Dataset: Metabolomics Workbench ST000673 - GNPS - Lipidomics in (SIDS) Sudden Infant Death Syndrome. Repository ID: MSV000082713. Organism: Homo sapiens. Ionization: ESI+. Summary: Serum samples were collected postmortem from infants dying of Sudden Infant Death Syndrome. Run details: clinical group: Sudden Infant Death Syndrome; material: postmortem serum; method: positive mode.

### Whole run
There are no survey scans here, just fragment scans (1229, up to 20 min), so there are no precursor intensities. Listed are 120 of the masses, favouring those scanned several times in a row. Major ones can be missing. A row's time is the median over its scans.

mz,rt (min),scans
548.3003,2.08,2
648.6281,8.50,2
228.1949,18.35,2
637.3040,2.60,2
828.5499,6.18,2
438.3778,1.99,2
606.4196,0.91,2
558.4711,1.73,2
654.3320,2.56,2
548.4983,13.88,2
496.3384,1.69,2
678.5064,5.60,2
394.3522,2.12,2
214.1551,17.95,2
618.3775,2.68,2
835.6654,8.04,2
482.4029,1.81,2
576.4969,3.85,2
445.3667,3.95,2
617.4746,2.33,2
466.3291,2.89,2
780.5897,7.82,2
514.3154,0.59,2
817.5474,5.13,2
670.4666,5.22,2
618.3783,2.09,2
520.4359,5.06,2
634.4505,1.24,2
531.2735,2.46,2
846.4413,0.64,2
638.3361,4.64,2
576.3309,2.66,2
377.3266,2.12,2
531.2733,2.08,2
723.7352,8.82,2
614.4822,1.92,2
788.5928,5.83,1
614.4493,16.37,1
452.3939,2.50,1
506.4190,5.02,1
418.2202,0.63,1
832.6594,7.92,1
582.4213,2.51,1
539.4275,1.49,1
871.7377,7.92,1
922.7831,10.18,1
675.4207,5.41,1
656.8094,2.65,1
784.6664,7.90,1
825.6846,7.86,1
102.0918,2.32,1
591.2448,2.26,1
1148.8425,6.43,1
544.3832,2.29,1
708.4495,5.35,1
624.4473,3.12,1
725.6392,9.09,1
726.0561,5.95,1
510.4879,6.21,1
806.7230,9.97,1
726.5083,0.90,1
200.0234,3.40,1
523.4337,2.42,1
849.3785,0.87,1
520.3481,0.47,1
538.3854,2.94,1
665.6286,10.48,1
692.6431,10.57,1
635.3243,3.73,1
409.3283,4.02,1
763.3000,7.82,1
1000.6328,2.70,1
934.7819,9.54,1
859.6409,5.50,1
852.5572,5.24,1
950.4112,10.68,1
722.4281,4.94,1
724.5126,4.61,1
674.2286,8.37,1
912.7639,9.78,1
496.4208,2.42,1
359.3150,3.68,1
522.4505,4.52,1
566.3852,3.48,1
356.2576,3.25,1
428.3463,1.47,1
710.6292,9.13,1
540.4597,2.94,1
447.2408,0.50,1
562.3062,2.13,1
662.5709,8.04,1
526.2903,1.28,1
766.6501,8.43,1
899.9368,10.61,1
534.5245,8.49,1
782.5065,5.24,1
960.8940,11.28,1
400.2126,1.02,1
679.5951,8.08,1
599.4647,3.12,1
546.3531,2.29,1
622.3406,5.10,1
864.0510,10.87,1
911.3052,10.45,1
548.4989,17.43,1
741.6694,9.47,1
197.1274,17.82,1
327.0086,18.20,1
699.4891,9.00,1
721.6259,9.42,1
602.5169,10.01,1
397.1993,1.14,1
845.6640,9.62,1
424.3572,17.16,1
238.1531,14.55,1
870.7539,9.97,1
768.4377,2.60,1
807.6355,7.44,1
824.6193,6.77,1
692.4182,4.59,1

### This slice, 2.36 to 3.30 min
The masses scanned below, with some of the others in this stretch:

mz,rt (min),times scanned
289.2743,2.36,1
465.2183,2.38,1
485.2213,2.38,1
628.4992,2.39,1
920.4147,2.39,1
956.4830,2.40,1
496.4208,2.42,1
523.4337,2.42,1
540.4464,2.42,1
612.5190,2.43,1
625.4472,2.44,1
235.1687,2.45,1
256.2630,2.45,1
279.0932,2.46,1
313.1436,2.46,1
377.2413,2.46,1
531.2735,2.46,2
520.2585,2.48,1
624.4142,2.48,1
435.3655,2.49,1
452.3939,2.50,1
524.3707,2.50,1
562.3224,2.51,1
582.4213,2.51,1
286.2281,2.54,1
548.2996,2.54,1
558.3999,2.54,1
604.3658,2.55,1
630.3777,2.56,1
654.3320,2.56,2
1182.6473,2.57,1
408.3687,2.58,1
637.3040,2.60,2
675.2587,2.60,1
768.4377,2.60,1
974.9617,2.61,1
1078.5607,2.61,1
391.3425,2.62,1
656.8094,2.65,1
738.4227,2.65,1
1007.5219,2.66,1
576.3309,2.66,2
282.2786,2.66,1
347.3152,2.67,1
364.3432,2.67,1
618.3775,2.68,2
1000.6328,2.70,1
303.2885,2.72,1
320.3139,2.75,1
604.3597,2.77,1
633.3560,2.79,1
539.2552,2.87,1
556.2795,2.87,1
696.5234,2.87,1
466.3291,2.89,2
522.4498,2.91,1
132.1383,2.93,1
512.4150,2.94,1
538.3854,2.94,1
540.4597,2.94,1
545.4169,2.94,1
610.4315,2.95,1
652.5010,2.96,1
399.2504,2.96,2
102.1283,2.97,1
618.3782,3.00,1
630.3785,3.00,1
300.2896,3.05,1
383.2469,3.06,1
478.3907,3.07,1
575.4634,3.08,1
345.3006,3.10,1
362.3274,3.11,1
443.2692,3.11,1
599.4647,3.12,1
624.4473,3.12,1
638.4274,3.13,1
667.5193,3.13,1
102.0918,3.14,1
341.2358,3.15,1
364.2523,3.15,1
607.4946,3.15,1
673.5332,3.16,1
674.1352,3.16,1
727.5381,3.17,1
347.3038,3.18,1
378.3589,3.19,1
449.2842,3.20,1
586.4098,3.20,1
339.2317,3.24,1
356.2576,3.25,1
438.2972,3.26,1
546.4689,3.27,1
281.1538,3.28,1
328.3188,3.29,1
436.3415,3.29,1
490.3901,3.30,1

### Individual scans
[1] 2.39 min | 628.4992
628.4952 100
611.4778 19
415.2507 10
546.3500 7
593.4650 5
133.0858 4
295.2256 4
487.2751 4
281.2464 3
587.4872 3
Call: Likely formula C32H66O10 ([M+NH4]+, ion C32H70NO10+). Class: Organooxygen compounds.
Chance of each structure for C32H66O10 [M+NH4]+:
CCCCCCCCCCCCCCOCCOCCOCCOCCOCCOCCOCCOCCOCCO (52%)
other (48%)
Peak formulas, by exact mass:
628.4952 C32H70NO10+ precursor
611.4778 C32H67O10+ loss of NH3
593.4650 C32H65O9+ loss of H2O + NH3
295.2256 C18H31O3+
281.2464 C18H33O2+
133.0858 C6H13O3+

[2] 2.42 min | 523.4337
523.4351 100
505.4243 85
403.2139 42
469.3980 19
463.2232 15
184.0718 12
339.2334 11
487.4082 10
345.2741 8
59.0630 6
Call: Ion formula probably C32H59O5+. A better scan would help confirm this.

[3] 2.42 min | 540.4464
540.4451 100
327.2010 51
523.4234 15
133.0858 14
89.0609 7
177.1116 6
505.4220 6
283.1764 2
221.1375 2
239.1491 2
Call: Likely formula C28H58O8 ([M+NH4]+, ion C28H62NO8+).
Chance of each structure for C28H58O8 [M+NH4]+:
CCCCCCCCCCCCCCOCCOCCOCCOCCOCCOCCOCCO (26%)
CCCCCCCCCCCCC(C)OCCOCCOCCOCCOCCOCCOCCO (in silico) (6%)
other (68%)
Peak formulas, by exact mass:
540.4451 C28H62NO8+ precursor
523.4234 C28H59O8+ loss of NH3
327.2010 C14H31O8+

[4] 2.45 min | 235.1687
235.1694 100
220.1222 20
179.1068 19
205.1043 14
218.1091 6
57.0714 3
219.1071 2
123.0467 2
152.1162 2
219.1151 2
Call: Composition C15H23O2+; not identified further.

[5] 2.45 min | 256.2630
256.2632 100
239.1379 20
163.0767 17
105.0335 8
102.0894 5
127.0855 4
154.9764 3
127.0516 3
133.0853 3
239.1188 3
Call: Ion formula probably C16H34NO+. The call may need more than this one scan.

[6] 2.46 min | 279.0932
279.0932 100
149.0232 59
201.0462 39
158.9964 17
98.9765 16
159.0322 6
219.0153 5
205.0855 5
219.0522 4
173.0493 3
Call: Composition C18H16OP+; not identified further.

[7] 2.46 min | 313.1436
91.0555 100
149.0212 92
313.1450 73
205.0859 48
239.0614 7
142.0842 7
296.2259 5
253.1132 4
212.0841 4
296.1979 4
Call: [M+H]+ of C19H20O4; a weak lead is Benzyl butyl phthalate, CCCCOC(=O)c1ccccc1C(=O)OCc1ccccc1 or something close to it. The call may need more than this one scan.
Peak formulas, by exact mass:
313.1450 C19H21O4+ precursor
205.0859 C12H13O3+
91.0555 C7H7+

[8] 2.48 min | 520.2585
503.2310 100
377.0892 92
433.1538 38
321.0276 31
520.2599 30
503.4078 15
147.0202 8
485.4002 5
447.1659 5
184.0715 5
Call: Precursor loses NH3 to 503.2310. Candidate ion formulas, none certain: C28H39KN3O4+ 0.88. Top candidate: [M+K]+ of C28H39N3O4. Assuming C28H39KN3O4+: assigned ions: 503.2310 C28H36KN2O4+, 447.1659 C24H28KN2O4+, 433.1538 C23H26KN2O4+, 377.0892 C19H18KN2O4+, 321.0276 C15H10KN2O4+, 184.0715 C7H10N3O3+.

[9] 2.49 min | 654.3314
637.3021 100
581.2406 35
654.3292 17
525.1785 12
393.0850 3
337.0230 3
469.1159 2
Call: Ion formula probably C33H54NO8P2+.
Chance of each structure for C33H50O8P2 [M+NH4]+:
CC(C)(C)c1ccc(OP2(=O)OCC3(CO2)COP(=O)(Oc2ccc(C(C)(C)C)cc2C(C)(C)C)OC3)c(C(C)(C)C)c1 (29%)
other (71%)
Peak formulas, by exact mass:
654.3292 C33H54NO8P2+ precursor
637.3021 C33H51O8P2+ loss of NH3
581.2406 C29H43O8P2+ loss of C4H11N
525.1785 C25H35O8P2+

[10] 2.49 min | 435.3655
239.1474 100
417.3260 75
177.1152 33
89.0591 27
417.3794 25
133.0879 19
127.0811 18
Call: Likely formula C24H50O6 ([M+H]+, ion C24H51O6+).

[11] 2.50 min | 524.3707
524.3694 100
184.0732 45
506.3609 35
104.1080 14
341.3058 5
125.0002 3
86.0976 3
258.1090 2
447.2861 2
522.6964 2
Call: [M+H]+ of LPC 18:0, C26H54NO7P (rule-based lipid annotation).
Peak formulas, by exact mass:
524.3694 C26H55NO7P+ precursor
506.3609 C26H53NO6P+ loss of H2O
447.2861 C23H44O6P+
341.3058 C21H41O3+
258.1090 C8H21NO6P+
184.0732 C5H15NO4P+
125.0002 C2H6O4P+
104.1080 C5H14NO+
86.0976 C5H12N+

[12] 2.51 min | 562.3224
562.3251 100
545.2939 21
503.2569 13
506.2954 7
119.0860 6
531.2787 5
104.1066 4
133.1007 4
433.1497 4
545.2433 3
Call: Comes out with scan 11, and the two masses fit one molecule, C26H54NO7P, as [M+H]+ there and [M+K]+ here. The ion is then C26H54KNO7P+.

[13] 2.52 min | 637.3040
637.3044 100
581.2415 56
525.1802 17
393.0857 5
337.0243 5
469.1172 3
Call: Ion formula probably C33H51O8P2+. Another ion of the same compound would help confirm this.
Peak formulas, by exact mass:
637.3044 C33H51O8P2+ precursor
581.2415 C29H43O8P2+ loss of C4H8
525.1802 C25H35O8P2+
469.1172 C21H27O8P2+
393.0857 C15H23O8P2+

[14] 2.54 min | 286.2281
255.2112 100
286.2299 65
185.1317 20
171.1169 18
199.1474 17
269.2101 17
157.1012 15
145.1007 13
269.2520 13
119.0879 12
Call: Fragments with one fitting formula: 171.1169 C13H15+, 157.1012 C12H13+, 145.1007 C11H13+.

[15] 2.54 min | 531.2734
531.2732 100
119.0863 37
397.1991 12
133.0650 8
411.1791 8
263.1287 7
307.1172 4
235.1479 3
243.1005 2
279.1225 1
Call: Ion formula probably C33H39O6+. Another ion of the same compound would help confirm this.
Peak formulas, by exact mass:
531.2732 C33H39O6+ precursor
411.1791 C24H27O6+
397.1991 C24H29O5+
307.1172 C16H19O6+
263.1287 C15H19O4+
243.1005 C15H15O3+
235.1479 C18H19+
133.0650 C9H9O+
119.0863 C9H11+

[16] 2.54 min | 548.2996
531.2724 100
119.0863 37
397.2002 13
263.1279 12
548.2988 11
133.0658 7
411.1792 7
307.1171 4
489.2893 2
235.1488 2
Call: Likely formula C33H38O6 ([M+NH4]+, ion C33H42NO6+).
Peak formulas, by exact mass:
548.2988 C33H42NO6+ precursor
531.2724 C33H39O6+ loss of NH3
411.1792 C24H27O6+
397.2002 C24H29O5+
307.1171 C16H19O6+
263.1279 C15H19O4+
133.0658 C9H9O+
119.0863 C9H11+

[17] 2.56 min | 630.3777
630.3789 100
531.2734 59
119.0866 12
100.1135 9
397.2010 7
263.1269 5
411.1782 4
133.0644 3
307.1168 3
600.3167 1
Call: Fragments with one fitting formula: 119.0866 C9H11+. Candidate ion formulas, none certain: C39H52NO6+ 0.17; C32H57NO9P+ 0.09.

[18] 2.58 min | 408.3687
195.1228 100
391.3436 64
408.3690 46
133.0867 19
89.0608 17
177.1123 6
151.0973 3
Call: [M+NH4]+ of C22H46O5; a weak lead is 2-[2-[2-(2-tetradecoxyethoxy)ethoxy]ethoxy]ethanol, CCCCCCCCCCCCCCOCCOCCOCCOCCO or something close to it. Class: Organooxygen compounds.
Peak formulas, by exact mass:
408.3690 C22H50NO5+ precursor
391.3436 C22H47O5+ loss of NH3
195.1228 C8H19O5+

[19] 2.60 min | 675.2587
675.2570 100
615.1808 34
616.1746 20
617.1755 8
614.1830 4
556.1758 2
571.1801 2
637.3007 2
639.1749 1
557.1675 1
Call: Ion formula probably C33H50KO8P2+. Another ion of the same compound would help confirm this.

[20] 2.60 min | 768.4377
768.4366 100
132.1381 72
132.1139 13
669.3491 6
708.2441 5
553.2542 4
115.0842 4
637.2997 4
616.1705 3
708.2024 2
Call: Fragments with one fitting formula: 132.1381 C7H18NO+, 132.1139 C5H14N3O+.

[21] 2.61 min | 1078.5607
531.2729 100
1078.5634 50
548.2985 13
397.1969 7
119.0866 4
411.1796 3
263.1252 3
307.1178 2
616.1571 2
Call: Appears at about the same time as scan 16, and together they fit one molecule, C33H38O6, as [M+NH4]+ there and [2M+NH4]+ here. That would make the ion C66H80NO12+.

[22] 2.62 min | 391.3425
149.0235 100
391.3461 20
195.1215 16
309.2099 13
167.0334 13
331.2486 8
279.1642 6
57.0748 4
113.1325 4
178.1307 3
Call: Elutes with scan 18, and together they fit one molecule, C22H46O5, as [M+NH4]+ there and [M+H]+ here. The ion is then C22H47O5+.

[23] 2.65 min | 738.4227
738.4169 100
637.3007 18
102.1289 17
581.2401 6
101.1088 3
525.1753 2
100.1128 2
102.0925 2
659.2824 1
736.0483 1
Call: Fragments with one fitting formula: 102.1289 C6H16N+, 102.0925 C5H12NO+, 100.1128 C6H14N+. Candidate ion formulas, none certain: C42H60NO10+ 0.08.

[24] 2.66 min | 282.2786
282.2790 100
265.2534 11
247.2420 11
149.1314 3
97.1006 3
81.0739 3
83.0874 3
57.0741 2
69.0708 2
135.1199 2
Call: Likely the lipid FA 18:1 amide (C18H35NO, [M+H]+). A better scan would help confirm this.
Peak formulas, by exact mass:
282.2790 C18H36NO+ precursor
265.2534 C18H33O+ loss of NH3
247.2420 C18H31+ loss of H2O + NH3
97.1006 C7H13+
69.0708 C5H9+

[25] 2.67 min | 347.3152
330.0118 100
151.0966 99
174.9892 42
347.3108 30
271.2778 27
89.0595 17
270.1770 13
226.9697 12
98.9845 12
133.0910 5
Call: Composition C20H43O4+; not identified further.

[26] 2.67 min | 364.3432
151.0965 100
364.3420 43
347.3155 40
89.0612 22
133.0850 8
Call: [M+NH4]+ of C20H42O4; probably 2-[2-(2-tetradecoxyethoxy)ethoxy]ethanol, CCCCCCCCCCCCCCOCCOCCOCCO or a near isomer. Class: Organooxygen compounds.
Peak formulas, by exact mass:
364.3420 C20H46NO4+ precursor
347.3155 C20H43O4+ loss of NH3
151.0965 C6H15O4+

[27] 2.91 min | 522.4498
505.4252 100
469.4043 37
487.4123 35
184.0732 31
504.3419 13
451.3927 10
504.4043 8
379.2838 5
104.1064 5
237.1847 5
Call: Precursor ion composition C32H60NO4+; no structure assigned.
Peak formulas, by exact mass:
505.4252 C32H57O4+ loss of NH3
487.4123 C32H55O3+ loss of H2O + NH3
469.4043 C32H53O2+ loss of 2 H2O + NH3
451.3927 C32H51O+
379.2838 C23H39O4+
237.1847 C15H25O2+

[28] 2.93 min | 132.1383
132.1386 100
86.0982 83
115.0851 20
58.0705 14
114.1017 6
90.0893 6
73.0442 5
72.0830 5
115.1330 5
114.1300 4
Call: Ion formula probably C7H18NO+. The call may need more than this one scan. Some main peaks are unassigned, so the spectrum may be mixed.

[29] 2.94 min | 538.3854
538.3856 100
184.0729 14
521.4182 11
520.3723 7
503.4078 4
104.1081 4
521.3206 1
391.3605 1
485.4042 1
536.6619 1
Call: Lipid: LPC 19:0 (C27H56NO7P, [M+H]+).
Peak formulas, by exact mass:
538.3856 C27H57NO7P+ precursor
184.0729 C5H15NO4P+
104.1081 C5H14NO+

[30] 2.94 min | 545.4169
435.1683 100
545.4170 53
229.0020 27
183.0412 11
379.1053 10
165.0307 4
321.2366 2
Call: Ion formula probably C32H58NaO5+. Another ion of the same compound would help confirm this. Some main peaks are unassigned, so the spectrum may be mixed.

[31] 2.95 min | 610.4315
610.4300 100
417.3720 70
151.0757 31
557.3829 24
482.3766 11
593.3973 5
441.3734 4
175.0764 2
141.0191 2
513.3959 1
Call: Likely formula C34H56O8 ([M+NH4]+, ion C34H60NO8+). Class: Prenol lipids.
Chance of each structure for C34H56O8 [M+NH4]+:
Cc1c(OC2OC(C(=O)O)C(O)C(O)C2O)cc2c(c1C)OC(C)(CCCC(C)CCCC(C)CCCC(C)C)CC2 (in silico) (19%)
other (81%)
Peak formulas, by exact mass:
610.4300 C34H60NO8+ precursor
557.3829 C34H53O6+ loss of 2 H2O + NH3
482.3766 C32H50O3+•
441.3734 C30H49O2+
417.3720 C28H49O2+
151.0757 C9H11O2+

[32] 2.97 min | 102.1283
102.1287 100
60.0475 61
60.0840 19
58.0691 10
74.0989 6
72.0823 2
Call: Ion formula probably C6H16N+.

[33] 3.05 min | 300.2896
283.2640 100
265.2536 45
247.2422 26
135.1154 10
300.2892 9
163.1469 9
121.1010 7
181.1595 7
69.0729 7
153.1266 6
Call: Composition C18H38NO2+; not identified further.
Peak formulas, by exact mass:
300.2892 C18H38NO2+ precursor
283.2640 C18H35O2+ loss of NH3
265.2536 C18H33O+ loss of H2O + NH3
247.2422 C18H31+ loss of 2 H2O + NH3
153.1266 C10H17O+
121.1010 C9H13+

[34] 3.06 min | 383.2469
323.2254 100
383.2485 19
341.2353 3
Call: Ion formula probably C18H41O4P2+.
Chance of each structure for C18H40O4P2 [M+H]+:
Tetrofosmin, CCOCCP(CCOCC)CCP(CCOCC)CCOCC (35%)
other (65%)

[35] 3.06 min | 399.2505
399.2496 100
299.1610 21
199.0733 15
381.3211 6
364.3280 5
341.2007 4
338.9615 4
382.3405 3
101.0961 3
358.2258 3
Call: [M+H]+ of C18H39O7P; probably Tri(butoxyethyl)phosphate, CCCCOCCOP(=O)(OCCOCCCC)OCCOCCCC or a near isomer. Class: Organic phosphoric acids and derivatives.
Chance of each structure for C18H39O7P [M+H]+:
Tri(butoxyethyl)phosphate, CCCCOCCOP(=O)(OCCOCCCC)OCCOCCCC (55%)
tris[1-(2-methylpropoxy)ethyl] phosphate, CC(C)COC(C)OP(=O)(OC(C)OCC(C)C)OC(C)OCC(C)C (13%)
other (32%)
Peak formulas, by exact mass:
399.2496 C18H40O7P+ precursor
299.1610 C12H28O6P+
199.0733 C6H16O5P+
101.0961 C6H13O+

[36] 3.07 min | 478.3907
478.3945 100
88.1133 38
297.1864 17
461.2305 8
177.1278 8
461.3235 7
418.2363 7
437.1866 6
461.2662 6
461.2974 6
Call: Fragments with one fitting formula: 88.1133 C5H14N+. Candidate ion formulas, none certain: C29H52NO4+ 0.13.

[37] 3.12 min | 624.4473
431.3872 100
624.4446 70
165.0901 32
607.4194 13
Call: Likely formula C35H58O8 ([M+NH4]+, ion C35H62NO8+).
Chance of each structure for C35H58O8 [M+NH4]+:
Cc1c(C)c2c(c(C)c1OC1OC(C(=O)O)C(O)C(O)C1O)CCC(C)(CCCC(C)CCCC(C)CCCC(C)C)O2 (in silico) (23%)
other (77%)
Peak formulas, by exact mass:
624.4446 C35H62NO8+ precursor
607.4194 C35H59O8+ loss of NH3
431.3872 C29H51O2+
165.0901 C10H13O2+

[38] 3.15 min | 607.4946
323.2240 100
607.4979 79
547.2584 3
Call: Candidate ion formulas, none certain: C37H67O6+ 0.24.

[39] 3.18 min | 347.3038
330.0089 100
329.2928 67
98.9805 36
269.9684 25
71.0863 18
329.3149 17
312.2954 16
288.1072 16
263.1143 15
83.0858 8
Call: Precursor loses H2O to 329.2928. Fragments with one fitting formula: 83.0858 C6H11+, 71.0863 C5H11+.

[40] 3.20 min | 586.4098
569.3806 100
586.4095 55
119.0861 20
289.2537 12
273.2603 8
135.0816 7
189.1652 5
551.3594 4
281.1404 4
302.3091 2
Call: Fragments with one fitting formula: 135.0816 C9H11O+, 119.0861 C9H11+.

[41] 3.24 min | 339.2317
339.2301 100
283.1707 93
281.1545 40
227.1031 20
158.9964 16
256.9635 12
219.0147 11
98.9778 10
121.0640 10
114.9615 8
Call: Composition C23H31O2+; not identified further. Another ion of the same compound would help confirm this.
Peak formulas, by exact mass:
339.2301 C23H31O2+ precursor
283.1707 C19H23O2+ loss of C4H8
281.1545 C19H21O2+ loss of C4H10
121.0640 C8H9O+

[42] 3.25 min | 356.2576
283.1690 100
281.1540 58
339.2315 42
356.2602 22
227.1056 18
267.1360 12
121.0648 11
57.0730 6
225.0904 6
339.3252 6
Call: Composition C23H34NO2+; not identified further.
Peak formulas, by exact mass:
356.2602 C23H34NO2+ precursor
339.2315 C23H31O2+ loss of NH3
283.1690 C19H23O2+ loss of C4H11N
227.1056 C15H15O2+
121.0648 C8H9O+

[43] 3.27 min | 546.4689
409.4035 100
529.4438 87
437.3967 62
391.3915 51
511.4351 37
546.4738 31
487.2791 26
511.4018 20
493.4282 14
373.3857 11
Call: Precursor loses NH3 to 529.4438, H2O + NH3 to 511.4351. Candidate ion formulas, none certain: C31H64NO6+ 0.52. Top candidate: [M+NH4]+ of C31H60O6. Assuming C31H64NO6+: peaks explained: 529.4438 C31H61O6+, 511.4351 C31H59O5+, 493.4282 C31H57O4+, 437.3967 C28H53O3+, 409.4035 C27H53O2+.

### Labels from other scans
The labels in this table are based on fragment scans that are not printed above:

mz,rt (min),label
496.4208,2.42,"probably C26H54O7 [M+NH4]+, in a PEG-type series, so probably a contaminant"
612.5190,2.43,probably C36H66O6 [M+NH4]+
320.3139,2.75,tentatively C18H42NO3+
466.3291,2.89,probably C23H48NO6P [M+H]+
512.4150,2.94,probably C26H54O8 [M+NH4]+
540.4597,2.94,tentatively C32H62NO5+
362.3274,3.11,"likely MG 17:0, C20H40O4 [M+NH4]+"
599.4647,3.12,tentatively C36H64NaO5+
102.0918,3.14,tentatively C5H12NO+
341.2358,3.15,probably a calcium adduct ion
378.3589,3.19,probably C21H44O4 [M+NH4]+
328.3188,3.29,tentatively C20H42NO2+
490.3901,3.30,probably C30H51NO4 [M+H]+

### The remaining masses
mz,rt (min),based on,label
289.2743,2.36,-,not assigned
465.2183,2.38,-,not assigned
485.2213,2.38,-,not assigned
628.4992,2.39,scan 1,probably C32H66O10 [M+NH4]+
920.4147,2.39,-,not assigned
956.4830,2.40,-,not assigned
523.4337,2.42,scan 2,tentatively C32H59O5+
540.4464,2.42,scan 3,"probably C28H58O8 [M+NH4]+, in a PEG-type series, so probably a contaminant"
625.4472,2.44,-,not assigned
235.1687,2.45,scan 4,probably C15H23O2+
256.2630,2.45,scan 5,tentatively C16H34NO+
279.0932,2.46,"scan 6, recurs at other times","probably C18H16OP+ (perhaps background, or a peak's tail)"
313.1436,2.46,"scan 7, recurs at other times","tentatively Benzyl butyl phthalate or an isomer, C19H20O4 [M+H]+, usually a lab contaminant (perhaps background, or a peak's tail)"
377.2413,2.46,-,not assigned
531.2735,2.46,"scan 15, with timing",probably [M+H]+ of the molecule that gives 548.2996 (C33H38O6)
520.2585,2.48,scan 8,not assigned
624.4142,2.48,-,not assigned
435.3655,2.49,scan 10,probably C24H50O6 [M+H]+
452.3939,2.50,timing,probably [M+NH4]+ of the molecule that gives 435.3655 (C24H50O6)
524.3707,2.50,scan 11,"LPC 18:0, C26H54NO7P [M+H]+"
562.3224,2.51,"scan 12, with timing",probably [M+K]+ of the molecule that gives 524.3707 (LPC 18:0)
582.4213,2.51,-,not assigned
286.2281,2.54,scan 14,not assigned
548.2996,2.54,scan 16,probably C33H38O6 [M+NH4]+
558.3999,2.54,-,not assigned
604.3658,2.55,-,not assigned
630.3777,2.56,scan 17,not assigned
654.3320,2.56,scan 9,tentatively C33H54NO8P2+
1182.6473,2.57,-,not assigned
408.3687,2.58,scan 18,"tentatively 2-[2-[2-(2-tetradecoxyethoxy)ethoxy]ethoxy]ethanol or an isomer, C22H46O5 [M+NH4]+, usually a lab contaminant"
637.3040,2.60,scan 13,tentatively C33H51O8P2+
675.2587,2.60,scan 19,tentatively C33H50KO8P2+
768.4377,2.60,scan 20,not assigned
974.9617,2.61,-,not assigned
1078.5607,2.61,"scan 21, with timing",probably [2M+NH4]+ of the molecule that gives 548.2996 (C33H38O6)
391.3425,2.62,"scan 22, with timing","probably [M+H]+ of the molecule that gives 408.3687 (C22H46O5), usually a lab contaminant"
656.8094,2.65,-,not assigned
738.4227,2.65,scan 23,not assigned
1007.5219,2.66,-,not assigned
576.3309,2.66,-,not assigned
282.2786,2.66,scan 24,"likely FA 18:1 amide, C18H35NO [M+H]+, usually a lab contaminant"
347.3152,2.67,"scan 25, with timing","probably [M+H]+ of the molecule that gives 364.3432 (likely 2-[2-(2-tetradecoxyethoxy)ethoxy]ethanol or an isomer), usually a lab contaminant"
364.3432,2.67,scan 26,"likely 2-[2-(2-tetradecoxyethoxy)ethoxy]ethanol or an isomer, C20H42O4 [M+NH4]+, usually a lab contaminant"
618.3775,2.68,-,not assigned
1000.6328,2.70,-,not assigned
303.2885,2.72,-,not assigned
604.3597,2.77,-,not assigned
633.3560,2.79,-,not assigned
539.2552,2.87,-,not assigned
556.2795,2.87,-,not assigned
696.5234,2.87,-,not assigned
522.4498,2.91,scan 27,C32H60NO4+
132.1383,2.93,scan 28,tentatively C7H18NO+ (the spectrum may be mixed)
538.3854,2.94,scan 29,"LPC 19:0, C27H56NO7P [M+H]+"
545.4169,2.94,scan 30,tentatively C32H58NaO5+ (the spectrum may be mixed)
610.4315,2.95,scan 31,probably C34H56O8 [M+NH4]+
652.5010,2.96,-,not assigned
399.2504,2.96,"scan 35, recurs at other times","likely Tri(butoxyethyl)phosphate or an isomer, C18H39O7P [M+H]+, usually a lab contaminant (perhaps background, or a peak's tail)"
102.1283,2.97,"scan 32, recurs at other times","tentatively C6H16N+ (perhaps background, or a peak's tail)"
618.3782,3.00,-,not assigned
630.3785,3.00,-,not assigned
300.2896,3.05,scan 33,C18H38NO2+
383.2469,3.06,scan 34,tentatively C18H41O4P2+
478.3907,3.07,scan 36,not assigned
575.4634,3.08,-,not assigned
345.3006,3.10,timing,probably [M+H]+ of the molecule that gives 362.3274 (likely MG 17:0)
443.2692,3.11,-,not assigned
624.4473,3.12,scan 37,probably C35H58O8 [M+NH4]+
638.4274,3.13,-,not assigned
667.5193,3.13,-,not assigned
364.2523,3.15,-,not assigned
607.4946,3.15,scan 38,not assigned
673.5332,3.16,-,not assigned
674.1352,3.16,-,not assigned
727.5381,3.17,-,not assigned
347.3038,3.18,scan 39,not assigned
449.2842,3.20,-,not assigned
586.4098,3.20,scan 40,not assigned
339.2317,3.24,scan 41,probably C23H31O2+
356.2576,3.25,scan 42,C23H34NO2+
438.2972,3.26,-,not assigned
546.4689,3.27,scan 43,not assigned
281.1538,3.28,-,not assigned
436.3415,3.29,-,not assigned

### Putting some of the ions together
- At 2.49 min, 2 masses probably come from one molecule, C24H50O6: 435.3655 [M+H]+ and 452.3939 [M+NH4]+.
- At 2.50 min, 2 masses probably come from one molecule, LPC 18:0 (C26H54NO7P): 524.3707 [M+H]+ and 562.3224 [M+K]+.
- At 2.54 min, 3 masses probably come from one molecule, C33H38O6: 548.2996 [M+NH4]+, 531.2735 [M+H]+ and 1078.5607 [2M+NH4]+.
- At 2.58 min, 2 masses probably come from one molecule, tentatively 2-[2-[2-(2-tetradecoxyethoxy)ethoxy]ethoxy]ethanol or an isomer (C22H46O5), usually a lab contaminant: 408.3687 [M+NH4]+ and 391.3425 [M+H]+.
- At 2.67 min, 2 masses probably come from one molecule, likely 2-[2-(2-tetradecoxyethoxy)ethoxy]ethanol or an isomer (C20H42O4), usually a lab contaminant: 364.3432 [M+NH4]+ and 347.3152 [M+H]+.
- At 3.11 min, 2 masses probably come from one molecule, likely MG 17:0 (C20H40O4): 362.3274 [M+NH4]+ and 345.3006 [M+H]+.